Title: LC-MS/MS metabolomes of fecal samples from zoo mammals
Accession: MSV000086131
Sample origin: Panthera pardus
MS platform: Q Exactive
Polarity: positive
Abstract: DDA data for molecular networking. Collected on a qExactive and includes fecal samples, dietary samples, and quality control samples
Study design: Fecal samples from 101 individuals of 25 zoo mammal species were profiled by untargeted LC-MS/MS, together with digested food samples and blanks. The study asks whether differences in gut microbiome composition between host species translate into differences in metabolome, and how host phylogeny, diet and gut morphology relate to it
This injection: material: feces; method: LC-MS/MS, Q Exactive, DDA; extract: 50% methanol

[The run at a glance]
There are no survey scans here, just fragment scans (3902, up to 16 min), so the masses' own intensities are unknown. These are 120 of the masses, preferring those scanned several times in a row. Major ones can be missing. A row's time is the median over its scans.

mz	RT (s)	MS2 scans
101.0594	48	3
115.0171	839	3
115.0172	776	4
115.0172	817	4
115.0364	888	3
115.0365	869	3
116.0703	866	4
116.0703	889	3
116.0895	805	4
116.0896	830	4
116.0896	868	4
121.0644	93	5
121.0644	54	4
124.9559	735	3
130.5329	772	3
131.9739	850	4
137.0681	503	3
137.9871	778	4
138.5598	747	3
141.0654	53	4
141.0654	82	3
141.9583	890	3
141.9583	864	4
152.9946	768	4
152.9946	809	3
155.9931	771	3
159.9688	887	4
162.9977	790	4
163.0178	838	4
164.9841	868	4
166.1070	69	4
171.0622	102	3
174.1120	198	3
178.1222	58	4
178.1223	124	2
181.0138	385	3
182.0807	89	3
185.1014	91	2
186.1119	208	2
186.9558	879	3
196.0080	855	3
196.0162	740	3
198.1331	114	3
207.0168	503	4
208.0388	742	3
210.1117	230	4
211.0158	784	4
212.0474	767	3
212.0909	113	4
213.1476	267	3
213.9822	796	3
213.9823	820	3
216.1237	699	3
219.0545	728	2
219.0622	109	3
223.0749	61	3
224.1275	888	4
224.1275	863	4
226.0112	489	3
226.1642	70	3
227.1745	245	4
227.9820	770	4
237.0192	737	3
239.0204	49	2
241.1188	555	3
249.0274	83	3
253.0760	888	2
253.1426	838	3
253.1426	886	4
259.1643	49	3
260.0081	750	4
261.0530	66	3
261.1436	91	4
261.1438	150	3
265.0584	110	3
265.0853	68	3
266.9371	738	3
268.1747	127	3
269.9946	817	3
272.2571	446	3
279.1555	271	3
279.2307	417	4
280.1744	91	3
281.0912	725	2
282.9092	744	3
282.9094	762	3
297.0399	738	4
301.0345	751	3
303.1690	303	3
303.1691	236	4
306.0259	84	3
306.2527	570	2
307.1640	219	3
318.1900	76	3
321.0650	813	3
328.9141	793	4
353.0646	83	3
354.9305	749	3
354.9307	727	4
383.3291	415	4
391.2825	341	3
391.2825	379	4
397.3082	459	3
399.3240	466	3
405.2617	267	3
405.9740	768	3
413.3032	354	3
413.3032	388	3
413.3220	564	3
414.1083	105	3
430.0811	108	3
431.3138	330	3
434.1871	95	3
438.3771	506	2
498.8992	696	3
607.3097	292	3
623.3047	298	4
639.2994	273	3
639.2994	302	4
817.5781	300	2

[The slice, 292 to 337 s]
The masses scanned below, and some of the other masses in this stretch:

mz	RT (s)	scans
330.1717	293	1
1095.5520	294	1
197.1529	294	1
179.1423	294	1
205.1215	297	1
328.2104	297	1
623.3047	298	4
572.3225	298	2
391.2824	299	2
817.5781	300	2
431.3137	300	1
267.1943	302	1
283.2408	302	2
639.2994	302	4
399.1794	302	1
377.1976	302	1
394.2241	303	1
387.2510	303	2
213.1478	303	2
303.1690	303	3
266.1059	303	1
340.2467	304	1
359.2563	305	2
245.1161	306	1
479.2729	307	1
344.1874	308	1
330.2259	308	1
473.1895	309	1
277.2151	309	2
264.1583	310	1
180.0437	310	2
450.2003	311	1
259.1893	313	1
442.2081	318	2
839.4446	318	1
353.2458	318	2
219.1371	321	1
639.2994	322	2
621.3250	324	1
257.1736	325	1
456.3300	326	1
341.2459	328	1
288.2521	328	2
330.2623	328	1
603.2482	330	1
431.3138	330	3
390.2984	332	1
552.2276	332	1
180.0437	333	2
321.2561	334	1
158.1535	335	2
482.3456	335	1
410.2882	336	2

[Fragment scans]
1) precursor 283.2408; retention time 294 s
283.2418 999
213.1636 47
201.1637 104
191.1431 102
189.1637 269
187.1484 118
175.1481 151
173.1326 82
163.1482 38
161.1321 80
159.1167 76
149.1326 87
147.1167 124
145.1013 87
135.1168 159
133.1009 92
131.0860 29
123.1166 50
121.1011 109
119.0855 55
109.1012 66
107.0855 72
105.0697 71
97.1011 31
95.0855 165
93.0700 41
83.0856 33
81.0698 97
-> Ion formula C21H31+; adduct and structure open. Confidence 0.95.
Fragment ions:
- 81.0698 C6H9+
- 83.0856 C6H11+
- 93.0700 C7H9+
- 95.0855 C7H11+
- 97.1011 C7H13+
- 105.0697 C8H9+
- 107.0855 C8H11+
- 109.1012 C8H13+
- 119.0855 C9H11+
- 121.1011 C9H13+
- 123.1166 C9H15+
- 131.0860 C10H11+
- 133.1009 C10H13+
- 135.1168 C10H15+
- 145.1013 C11H13+
- 147.1167 C11H15+
- 149.1326 C11H17+
- 159.1167 C12H15+
- 161.1321 C12H17+
- 163.1482 C12H19+
- 173.1326 C13H17+
- 175.1481 C13H19+
- 187.1484 C14H19+ (loss of C7H12)
- 189.1637 C14H21+ (loss of C7H10)
- 201.1637 C15H21+ (loss of C6H10)
- 213.1636 C16H21+ (loss of C5H10)
- 283.2418 C21H31+ precursor
Structure candidates for C21H34O2 [M+H-2H2O]+, most likely first:
- C=CC1CCC2C3C(O)CC4CC(O)CCC4(C)C3CCC12C 13%
- C=CC1CCC2C3CCC4CC(O)CCC4(C)C3CC(O)C12C 9%
- not listed 78%

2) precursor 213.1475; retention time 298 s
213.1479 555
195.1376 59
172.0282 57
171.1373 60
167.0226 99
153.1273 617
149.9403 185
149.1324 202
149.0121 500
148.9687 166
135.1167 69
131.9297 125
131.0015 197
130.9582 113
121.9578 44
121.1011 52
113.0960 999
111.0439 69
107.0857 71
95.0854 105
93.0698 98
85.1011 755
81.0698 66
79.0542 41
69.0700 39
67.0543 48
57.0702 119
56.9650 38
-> Ion formula C12H21O3+; adduct and structure open. Confidence 0.99.
Fragment ions:
- 57.0702 C4H9+
- 67.0543 C5H7+
- 79.0542 C6H7+
- 81.0698 C6H9+
- 85.1011 C6H13+
- 93.0698 C7H9+
- 95.0854 C7H11+
- 107.0857 C8H11+
- 111.0439 C6H7O2+
- 113.0960 C7H13O+
- 121.1011 C9H13+ (loss of C3H8O3)
- 135.1167 C10H15+ (loss of C2H6O3)
- 149.1324 C11H17+ (loss of CH2O2 + H2O)
- 153.1273 C10H17O+ (loss of C2H4O2)
- 171.1373 C10H19O2+ (loss of C2H2O)
- 195.1376 C12H19O2+ (loss of H2O)
- 213.1479 C12H21O3+ precursor

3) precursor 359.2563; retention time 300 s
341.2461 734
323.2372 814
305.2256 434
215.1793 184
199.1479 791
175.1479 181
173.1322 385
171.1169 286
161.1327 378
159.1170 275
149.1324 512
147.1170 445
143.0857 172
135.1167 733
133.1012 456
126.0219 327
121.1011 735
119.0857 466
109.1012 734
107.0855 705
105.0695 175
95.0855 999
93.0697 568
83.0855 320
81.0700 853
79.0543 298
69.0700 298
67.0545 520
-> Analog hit: Deoxycholic acid | CC(CCC(=O)O)C1CCC2C3CCC4CC(O)CCC4(C)C3CC(O)C12C | [M+H-H2O]+ | delta -16.0313 | -CH4. That gives C23H35O3+. The formula is firmer than the structure.
Fragment ions:
- 67.0545 C5H7+
- 69.0700 C5H9+
- 79.0543 C6H7+
- 81.0700 C6H9+
- 83.0855 C6H11+
- 93.0697 C7H9+
- 95.0855 C7H11+
- 105.0695 C8H9+
- 107.0855 C8H11+
- 109.1012 C8H13+
- 119.0857 C9H11+
- 121.1011 C9H13+
- 133.1012 C10H13+
- 135.1167 C10H15+
- 143.0857 C11H11+
- 147.1170 C11H15+
- 149.1324 C11H17+
- 159.1170 C12H15+
- 161.1327 C12H17+
- 171.1169 C13H15+
- 173.1322 C13H17+
- 175.1479 C13H19+
- 199.1479 C15H19+
- 215.1793 C16H23+
- 305.2256 C23H29+ (loss of 3 H2O)
- 323.2372 C23H31O+ (loss of 2 H2O)
- 341.2461 C23H33O2+ (loss of H2O)

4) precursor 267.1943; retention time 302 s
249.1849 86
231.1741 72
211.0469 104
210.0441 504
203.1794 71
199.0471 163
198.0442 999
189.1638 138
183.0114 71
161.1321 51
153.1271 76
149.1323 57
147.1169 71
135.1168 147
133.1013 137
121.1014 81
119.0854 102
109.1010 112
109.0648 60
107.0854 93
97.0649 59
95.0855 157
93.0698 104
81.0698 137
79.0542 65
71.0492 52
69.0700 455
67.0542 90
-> Best ion formula, uncertain: C16H27O3+. Much of the strong signal is not assigned to this ion.

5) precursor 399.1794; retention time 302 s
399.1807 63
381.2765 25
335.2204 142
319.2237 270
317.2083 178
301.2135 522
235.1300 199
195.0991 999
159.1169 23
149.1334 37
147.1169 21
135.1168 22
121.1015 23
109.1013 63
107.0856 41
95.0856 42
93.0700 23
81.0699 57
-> Ion C18H32NaO6S+, likely [M+Na]+ of C18H32O6S; structure open. Confidence 0.93.
Fragment ions:
- 81.0699 C6H9+
- 95.0856 C7H11+
- 107.0856 C8H11+
- 109.1013 C8H13+
- 195.0991 C9H16NaO3+
- 235.1300 C12H20NaO3+
- 301.2135 C18H30NaO2+ (loss of H2O4S)
- 317.2083 C18H30NaO3+ (loss of H2O3S)
- 319.2237 C18H32NaO3+ (loss of SO3)
- 399.1807 C18H32NaO6S+ precursor

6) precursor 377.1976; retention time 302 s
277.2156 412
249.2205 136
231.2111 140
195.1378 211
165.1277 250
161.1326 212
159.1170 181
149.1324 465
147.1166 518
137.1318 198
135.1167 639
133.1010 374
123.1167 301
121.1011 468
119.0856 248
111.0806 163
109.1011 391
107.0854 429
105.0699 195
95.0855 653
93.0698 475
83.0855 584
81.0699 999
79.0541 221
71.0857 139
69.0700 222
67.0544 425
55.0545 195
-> Appears at about the same time as scan 5, and together they fit one molecule, C18H32O6S, as [M+Na]+ there and [M+H]+ here. That would make the ion C18H33O6S+.
Fragment ions:
- 55.0545 C4H7+
- 67.0544 C5H7+
- 69.0700 C5H9+
- 71.0857 C5H11+
- 79.0541 C6H7+
- 81.0699 C6H9+
- 83.0855 C6H11+
- 93.0698 C7H9+
- 95.0855 C7H11+
- 105.0699 C8H9+
- 107.0854 C8H11+
- 109.1011 C8H13+
- 111.0806 C7H11O+
- 119.0856 C9H11+
- 121.1011 C9H13+
- 123.1167 C9H15+
- 133.1010 C10H13+
- 135.1167 C10H15+
- 137.1318 C10H17+
- 147.1166 C11H15+
- 149.1324 C11H17+
- 159.1170 C12H15+
- 161.1326 C12H17+
- 165.1277 C11H17O+
- 195.1378 C12H19O2+
- 231.2111 C17H27+
- 249.2205 C17H29O+
- 277.2156 C18H29O2+

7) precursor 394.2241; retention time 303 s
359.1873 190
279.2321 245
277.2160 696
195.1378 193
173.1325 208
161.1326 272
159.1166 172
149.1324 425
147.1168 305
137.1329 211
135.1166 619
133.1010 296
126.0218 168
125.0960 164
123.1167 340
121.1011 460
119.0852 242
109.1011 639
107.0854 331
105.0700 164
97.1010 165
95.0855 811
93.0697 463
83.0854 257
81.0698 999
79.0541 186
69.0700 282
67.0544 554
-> Appears at about the same time as scan 5, and together they fit one molecule, C18H32O6S, as [M+Na]+ there and [M+NH4]+ here. The ion is then C18H36NO6S+.
Fragment ions:
- 67.0544 C5H7+
- 69.0700 C5H9+
- 79.0541 C6H7+
- 81.0698 C6H9+
- 83.0854 C6H11+
- 93.0697 C7H9+
- 95.0855 C7H11+
- 97.1010 C7H13+
- 105.0700 C8H9+
- 107.0854 C8H11+
- 109.1011 C8H13+
- 119.0852 C9H11+
- 121.1011 C9H13+
- 123.1167 C9H15+
- 125.0960 C8H13O+
- 133.1010 C10H13+
- 135.1166 C10H15+
- 137.1329 C10H17+
- 147.1168 C11H15+
- 149.1324 C11H17+
- 159.1166 C12H15+
- 161.1326 C12H17+
- 173.1325 C13H17+
- 195.1378 C12H19O2+
- 359.1873 C18H31O5S+ (loss of H2O + NH3)

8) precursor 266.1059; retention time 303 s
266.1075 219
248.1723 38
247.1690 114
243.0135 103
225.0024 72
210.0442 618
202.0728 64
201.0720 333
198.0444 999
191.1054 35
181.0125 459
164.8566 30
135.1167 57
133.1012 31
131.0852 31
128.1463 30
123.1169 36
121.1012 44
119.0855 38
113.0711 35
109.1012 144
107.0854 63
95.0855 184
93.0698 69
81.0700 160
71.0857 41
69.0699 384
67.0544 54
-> Best ion formula, uncertain: C11H16N5OS+. The call may need more than this one scan. Confidence 0.82.
Fragment ions:
- 67.0544 C5H7+
- 69.0699 C5H9+
- 71.0857 C5H11+
- 81.0700 C6H9+
- 93.0698 C7H9+
- 95.0855 C7H11+
- 107.0854 C8H11+
- 109.1012 C8H13+
- 198.0444 C6H8N5OS+ (loss of C5H8)
- 210.0442 C7H8N5OS+ (loss of C4H8)
- 266.1075 C11H16N5OS+ precursor
Structure candidates for C11H15N5OS [M+H]+, most likely first:
- CSc1nc(NCC=C(C)C)c2[nH]c(=O)[nH]c2n1 (in silico) 10%
- not listed 90%

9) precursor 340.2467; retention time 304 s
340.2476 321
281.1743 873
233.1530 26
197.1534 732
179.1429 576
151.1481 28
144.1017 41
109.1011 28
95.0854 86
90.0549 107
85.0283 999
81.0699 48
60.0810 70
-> [M+H]+ of CAR 12:2, C19H33NO4 (rule-based lipid annotation).
Fragment ions:
- 60.0810 C3H10N+
- 81.0699 C6H9+
- 85.0283 C4H5O2+
- 90.0549 C3H8NO2+
- 95.0854 C7H11+
- 144.1017 C7H14NO2+
- 179.1429 C12H19O+
- 197.1534 C12H21O2+
- 281.1743 C16H25O4+ (loss of C3H9N)
- 340.2476 C19H34NO4+ precursor

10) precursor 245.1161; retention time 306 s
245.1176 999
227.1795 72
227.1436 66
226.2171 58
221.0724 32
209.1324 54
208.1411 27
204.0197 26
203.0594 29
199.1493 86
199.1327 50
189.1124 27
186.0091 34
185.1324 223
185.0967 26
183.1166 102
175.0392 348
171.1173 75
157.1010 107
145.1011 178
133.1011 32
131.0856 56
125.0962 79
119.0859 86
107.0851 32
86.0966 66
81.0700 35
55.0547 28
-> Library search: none. No confident formula. Losses from the precursor: C2H2O3 to 171.1173. Low-mass fragments fit 171.1173 C13H15+, 157.1010 C12H13+, 145.1011 C11H13+, 133.1011 C10H13+, 131.0856 C10H11+, 125.0962 C8H13O+, 119.0859 C9H11+, 107.0851 C8H11+, 86.0966 C5H12N+, 81.0700 C6H9+, 55.0547 C4H7+. Possible markers: 86.0966 (leucine or isoleucine immonium).

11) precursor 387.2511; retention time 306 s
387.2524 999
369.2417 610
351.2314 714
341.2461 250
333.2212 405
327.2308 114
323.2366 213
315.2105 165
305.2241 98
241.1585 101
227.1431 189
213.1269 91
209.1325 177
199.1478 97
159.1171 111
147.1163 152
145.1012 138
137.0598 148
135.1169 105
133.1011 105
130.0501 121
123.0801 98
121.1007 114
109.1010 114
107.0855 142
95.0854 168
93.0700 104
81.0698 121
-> Ion formula C24H35O4+; adduct and structure open. Confidence 1.00. Likely class: Steroids and steroid derivatives.
Fragment ions:
- 81.0698 C6H9+
- 93.0700 C7H9+
- 95.0854 C7H11+
- 107.0855 C8H11+
- 109.1010 C8H13+
- 121.1007 C9H13+
- 123.0801 C8H11O+
- 133.1011 C10H13+
- 135.1169 C10H15+
- 137.0598 C8H9O2+
- 145.1012 C11H13+
- 147.1163 C11H15+
- 159.1171 C12H15+
- 199.1478 C15H19+
- 209.1325 C16H17+
- 213.1269 C15H17O+
- 227.1431 C16H19O+
- 241.1585 C17H21O+
- 315.2105 C24H27+
- 323.2366 C23H31O+ (loss of CH2O2 + H2O)
- 327.2308 C22H31O2+ (loss of C2H4O2)
- 333.2212 C24H29O+ (loss of 3 H2O)
- 341.2461 C23H33O2+ (loss of CH2O2)
- 351.2314 C24H31O2+ (loss of 2 H2O)
- 369.2417 C24H33O3+ (loss of H2O)
- 387.2524 C24H35O4+ precursor

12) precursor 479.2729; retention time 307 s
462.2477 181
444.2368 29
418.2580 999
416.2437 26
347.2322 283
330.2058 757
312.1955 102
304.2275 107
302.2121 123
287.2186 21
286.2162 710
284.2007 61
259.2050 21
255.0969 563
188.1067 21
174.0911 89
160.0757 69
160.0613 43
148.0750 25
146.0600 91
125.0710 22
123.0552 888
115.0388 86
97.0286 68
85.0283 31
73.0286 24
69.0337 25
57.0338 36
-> Ion formula C25H39N2O7+; adduct and structure open. Confidence 0.92.
Fragment ions:
- 97.0286 C5H5O2+
- 115.0388 C5H7O3+
- 123.0552 C6H7N2O+
- 146.0600 C9H8NO+
- 160.0613 C6H10NO4+
- 160.0757 C10H10NO+
- 174.0911 C11H12NO+
- 255.0969 C11H15N2O5+
- 284.2007 C19H26NO+
- 286.2162 C19H28NO+
- 302.2121 C19H28NO2+
- 304.2275 C19H30NO2+
- 312.1955 C20H26NO2+
- 330.2058 C20H28NO3+
- 347.2322 C20H31N2O3+
- 418.2580 C24H36NO5+ (loss of CH3NO2)
- 462.2477 C25H36NO7+ (loss of NH3)

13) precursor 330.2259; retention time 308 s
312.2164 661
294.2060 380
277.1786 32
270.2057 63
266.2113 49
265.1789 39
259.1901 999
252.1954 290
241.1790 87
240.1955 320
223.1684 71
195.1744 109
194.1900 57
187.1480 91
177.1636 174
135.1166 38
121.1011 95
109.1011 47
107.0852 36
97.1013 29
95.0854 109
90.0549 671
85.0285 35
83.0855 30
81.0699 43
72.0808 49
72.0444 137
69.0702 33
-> Ion C17H32NO5+, likely [M+H]+ of C17H31NO5; structure open. Confidence 1.00. Likely class: Carboxylic acids and derivatives.
Fragment ions:
- 72.0444 C3H6NO+
- 72.0808 C4H10N+
- 81.0699 C6H9+
- 90.0549 C3H8NO2+
- 95.0854 C7H11+
- 109.1011 C8H13+
- 121.1011 C9H13+
- 177.1636 C13H21+
- 187.1480 C14H19+
- 194.1900 C13H24N+
- 195.1744 C13H23O+
- 223.1684 C14H23O2+
- 240.1955 C14H26NO2+ (loss of C3H6O3)
- 241.1790 C14H25O3+ (loss of C3H7NO2)
- 252.1954 C15H26NO2+ (loss of C2H6O3)
- 259.1901 C14H27O4+ (loss of C3H5NO)
- 266.2113 C16H28NO2+ (loss of CH2O2 + H2O)
- 270.2057 C15H28NO3+ (loss of C2H4O2)
- 294.2060 C17H28NO3+ (loss of 2 H2O)
- 312.2164 C17H30NO4+ (loss of H2O)
Structure candidates for C17H31NO5 [M+H]+, most likely first:
- O=C(O)CCCCCCCCCCCCC(=O)NCCC(=O)O (in silico) 21%
- not listed 79%

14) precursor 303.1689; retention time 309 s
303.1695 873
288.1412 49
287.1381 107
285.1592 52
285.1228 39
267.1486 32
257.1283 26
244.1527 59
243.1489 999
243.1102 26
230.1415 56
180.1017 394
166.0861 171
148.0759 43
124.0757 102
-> Ion formula C17H23N2O3+; adduct and structure open. Confidence 0.99. Likely class: Tetrapyrroles and derivatives.
Fragment ions:
- 124.0757 C7H10NO+
- 148.0759 C9H10NO+
- 166.0861 C9H12NO2+
- 180.1017 C10H14NO2+
- 243.1489 C15H19N2O+ (loss of C2H4O2)
- 285.1592 C17H21N2O2+ (loss of H2O)
- 287.1381 C16H19N2O3+ (loss of CH4)
- 303.1695 C17H23N2O3+ precursor

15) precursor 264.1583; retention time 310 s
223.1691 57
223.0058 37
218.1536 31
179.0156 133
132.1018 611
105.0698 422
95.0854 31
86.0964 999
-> Ion C15H22NO3+, likely [M+H]+ of C15H21NO3; structure open. Confidence 0.98. Likely class: Carboxylic acids and derivatives.
Fragment ions:
- 86.0964 C5H12N+
- 105.0698 C8H9+
- 132.1018 C6H14NO2+

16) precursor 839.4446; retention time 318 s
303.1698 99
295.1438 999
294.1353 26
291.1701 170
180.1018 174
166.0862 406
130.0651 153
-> Best ion formula, uncertain: C50H59N6O6+. This ion alone may not settle the call. Confidence 0.78.
Fragment ions:
- 130.0651 C9H8N+
- 166.0862 C9H12NO2+
- 180.1018 C10H14NO2+
- 291.1701 C16H23N2O3+
- 295.1438 C18H19N2O2+
- 303.1698 C17H23N2O3+

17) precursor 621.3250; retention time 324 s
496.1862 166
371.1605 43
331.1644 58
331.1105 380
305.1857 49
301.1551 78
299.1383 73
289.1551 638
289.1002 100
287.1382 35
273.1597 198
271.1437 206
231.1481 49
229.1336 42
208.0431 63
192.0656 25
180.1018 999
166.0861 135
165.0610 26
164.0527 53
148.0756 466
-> Best ion formula, uncertain: C34H45N4O7+. Confidence 0.65.
Fragment ions:
- 148.0756 C9H10NO+
- 166.0861 C9H12NO2+
- 180.1018 C10H14NO2+
- 229.1336 C14H17N2O+
- 231.1481 C14H19N2O+
- 271.1437 C16H19N2O2+
- 273.1597 C16H21N2O2+
- 289.1002 C23H13+
- 289.1551 C16H21N2O3+
- 299.1383 C17H19N2O3+
- 301.1551 C17H21N2O3+
- 305.1857 C17H25N2O3+
- 331.1644 C18H23N2O4+
- 371.1605 C20H23N2O5+

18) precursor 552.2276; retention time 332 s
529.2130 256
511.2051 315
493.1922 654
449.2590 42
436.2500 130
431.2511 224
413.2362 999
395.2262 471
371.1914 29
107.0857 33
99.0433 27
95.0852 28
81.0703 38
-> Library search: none. Ranked ion formulas (unconfirmed): C20H40N3NaO11P+, score 0.40.

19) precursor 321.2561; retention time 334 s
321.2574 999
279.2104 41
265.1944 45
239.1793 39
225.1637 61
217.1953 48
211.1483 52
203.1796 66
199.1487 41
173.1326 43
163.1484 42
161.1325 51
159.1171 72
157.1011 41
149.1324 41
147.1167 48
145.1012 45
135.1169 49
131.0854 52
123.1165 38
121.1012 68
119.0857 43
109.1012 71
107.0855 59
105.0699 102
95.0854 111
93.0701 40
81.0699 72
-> Best ion formula, uncertain: C24H33+. Confidence 0.55.
Fragment ions:
- 81.0699 C6H9+
- 93.0701 C7H9+
- 95.0854 C7H11+
- 105.0699 C8H9+
- 107.0855 C8H11+
- 109.1012 C8H13+
- 119.0857 C9H11+
- 121.1012 C9H13+
- 123.1165 C9H15+
- 131.0854 C10H11+
- 135.1169 C10H15+
- 145.1012 C11H13+
- 147.1167 C11H15+
- 149.1324 C11H17+
- 157.1011 C12H13+
- 159.1171 C12H15+
- 161.1325 C12H17+
- 163.1484 C12H19+
- 173.1326 C13H17+
- 199.1487 C15H19+
- 203.1796 C15H23+
- 211.1483 C16H19+
- 217.1953 C16H25+
- 225.1637 C17H21+ (loss of C7H12)
- 239.1793 C18H23+ (loss of C6H10)
- 265.1944 C20H25+ (loss of C4H8)
- 279.2104 C21H27+ (loss of C3H6)
- 321.2574 C24H33+ precursor

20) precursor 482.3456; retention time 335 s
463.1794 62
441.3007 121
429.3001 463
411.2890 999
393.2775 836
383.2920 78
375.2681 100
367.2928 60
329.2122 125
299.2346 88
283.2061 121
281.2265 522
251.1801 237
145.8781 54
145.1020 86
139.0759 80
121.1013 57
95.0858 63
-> Ion C27H48NO6+, likely [M+NH4]+ of C27H44O6; structure open. Confidence 0.88. Likely class: Steroids and steroid derivatives. A better scan would help confirm this.
Fragment ions:
- 95.0858 C7H11+
- 121.1013 C9H13+
- 139.0759 C8H11O2+
- 145.1020 C11H13+
- 251.1801 C19H23+
- 393.2775 C27H37O2+
- 411.2890 C27H39O3+
- 429.3001 C27H41O4+ (loss of 2 H2O + NH3)
Structure candidates for C27H44O6 [M+NH4]+, most likely first:
- Ecdysone, CC(C(O)CCC(C)(C)O)C1CCC2(O)C3=CC(=O)C4CC(O)C(O)CC4(C)C3CCC12C 14%
- Ponasterone A, CC(C)CCC(O)C(C)(O)C1CCC2(O)C3=CC(=O)C4CC(O)C(O)CC4(C)C3CCC12C 7%
- CC(=CCCC(C)C1CCC2C3C(O)CC4CC(O)CC(O)C4(C)C3CC(O)C12C)C(=O)O 3%
- not listed 76%

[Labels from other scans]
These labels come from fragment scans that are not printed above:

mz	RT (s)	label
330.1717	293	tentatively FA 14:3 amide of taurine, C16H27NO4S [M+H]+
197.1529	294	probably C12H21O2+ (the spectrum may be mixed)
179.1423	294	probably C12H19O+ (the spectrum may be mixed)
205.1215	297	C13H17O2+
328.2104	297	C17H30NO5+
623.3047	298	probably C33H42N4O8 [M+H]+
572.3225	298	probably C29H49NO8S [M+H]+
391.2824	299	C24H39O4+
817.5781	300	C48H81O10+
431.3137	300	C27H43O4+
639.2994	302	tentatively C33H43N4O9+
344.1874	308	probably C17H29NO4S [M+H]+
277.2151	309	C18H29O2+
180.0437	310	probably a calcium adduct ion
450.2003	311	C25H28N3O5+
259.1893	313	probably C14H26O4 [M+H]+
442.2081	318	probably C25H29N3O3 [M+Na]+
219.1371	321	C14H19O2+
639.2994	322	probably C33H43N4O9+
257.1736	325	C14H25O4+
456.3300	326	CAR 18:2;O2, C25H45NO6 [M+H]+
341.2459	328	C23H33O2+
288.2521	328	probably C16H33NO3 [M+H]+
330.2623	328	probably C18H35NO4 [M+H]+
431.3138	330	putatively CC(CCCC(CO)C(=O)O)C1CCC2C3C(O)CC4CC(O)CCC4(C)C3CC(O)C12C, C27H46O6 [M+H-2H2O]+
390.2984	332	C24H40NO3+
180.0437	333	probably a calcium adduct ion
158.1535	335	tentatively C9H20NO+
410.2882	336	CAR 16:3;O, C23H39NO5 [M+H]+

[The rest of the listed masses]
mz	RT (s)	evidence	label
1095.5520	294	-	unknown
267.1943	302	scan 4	tentatively C16H27O3+ (the spectrum may be mixed)
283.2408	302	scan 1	C21H31+
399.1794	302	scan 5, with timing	probably [M+Na]+ of the molecule that gives 394.2241 (C18H32O6S)
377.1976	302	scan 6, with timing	probably [M+H]+ of the molecule that gives 394.2241 (C18H32O6S)
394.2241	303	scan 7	probably C18H32O6S [M+NH4]+
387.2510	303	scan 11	C24H35O4+
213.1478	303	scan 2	C12H21O3+
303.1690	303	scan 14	C17H23N2O3+
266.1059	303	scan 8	tentatively C11H16N5OS+
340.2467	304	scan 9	CAR 12:2, C19H33NO4 [M+H]+
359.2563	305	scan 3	C23H35O3+
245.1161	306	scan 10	unknown
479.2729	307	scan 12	C25H39N2O7+
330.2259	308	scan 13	probably C17H31NO5 [M+H]+
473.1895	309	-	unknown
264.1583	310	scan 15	probably C15H21NO3 [M+H]+
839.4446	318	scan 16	tentatively C50H59N6O6+
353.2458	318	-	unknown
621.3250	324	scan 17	tentatively C34H45N4O7+
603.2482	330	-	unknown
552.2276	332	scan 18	unknown
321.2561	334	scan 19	tentatively C24H33+
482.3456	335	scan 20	probably C27H44O6 [M+NH4]+

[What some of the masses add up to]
- At 303 s, 3 masses probably come from one molecule, C18H32O6S: 394.2241 [M+NH4]+, 377.1976 [M+H]+ and 399.1794 [M+Na]+.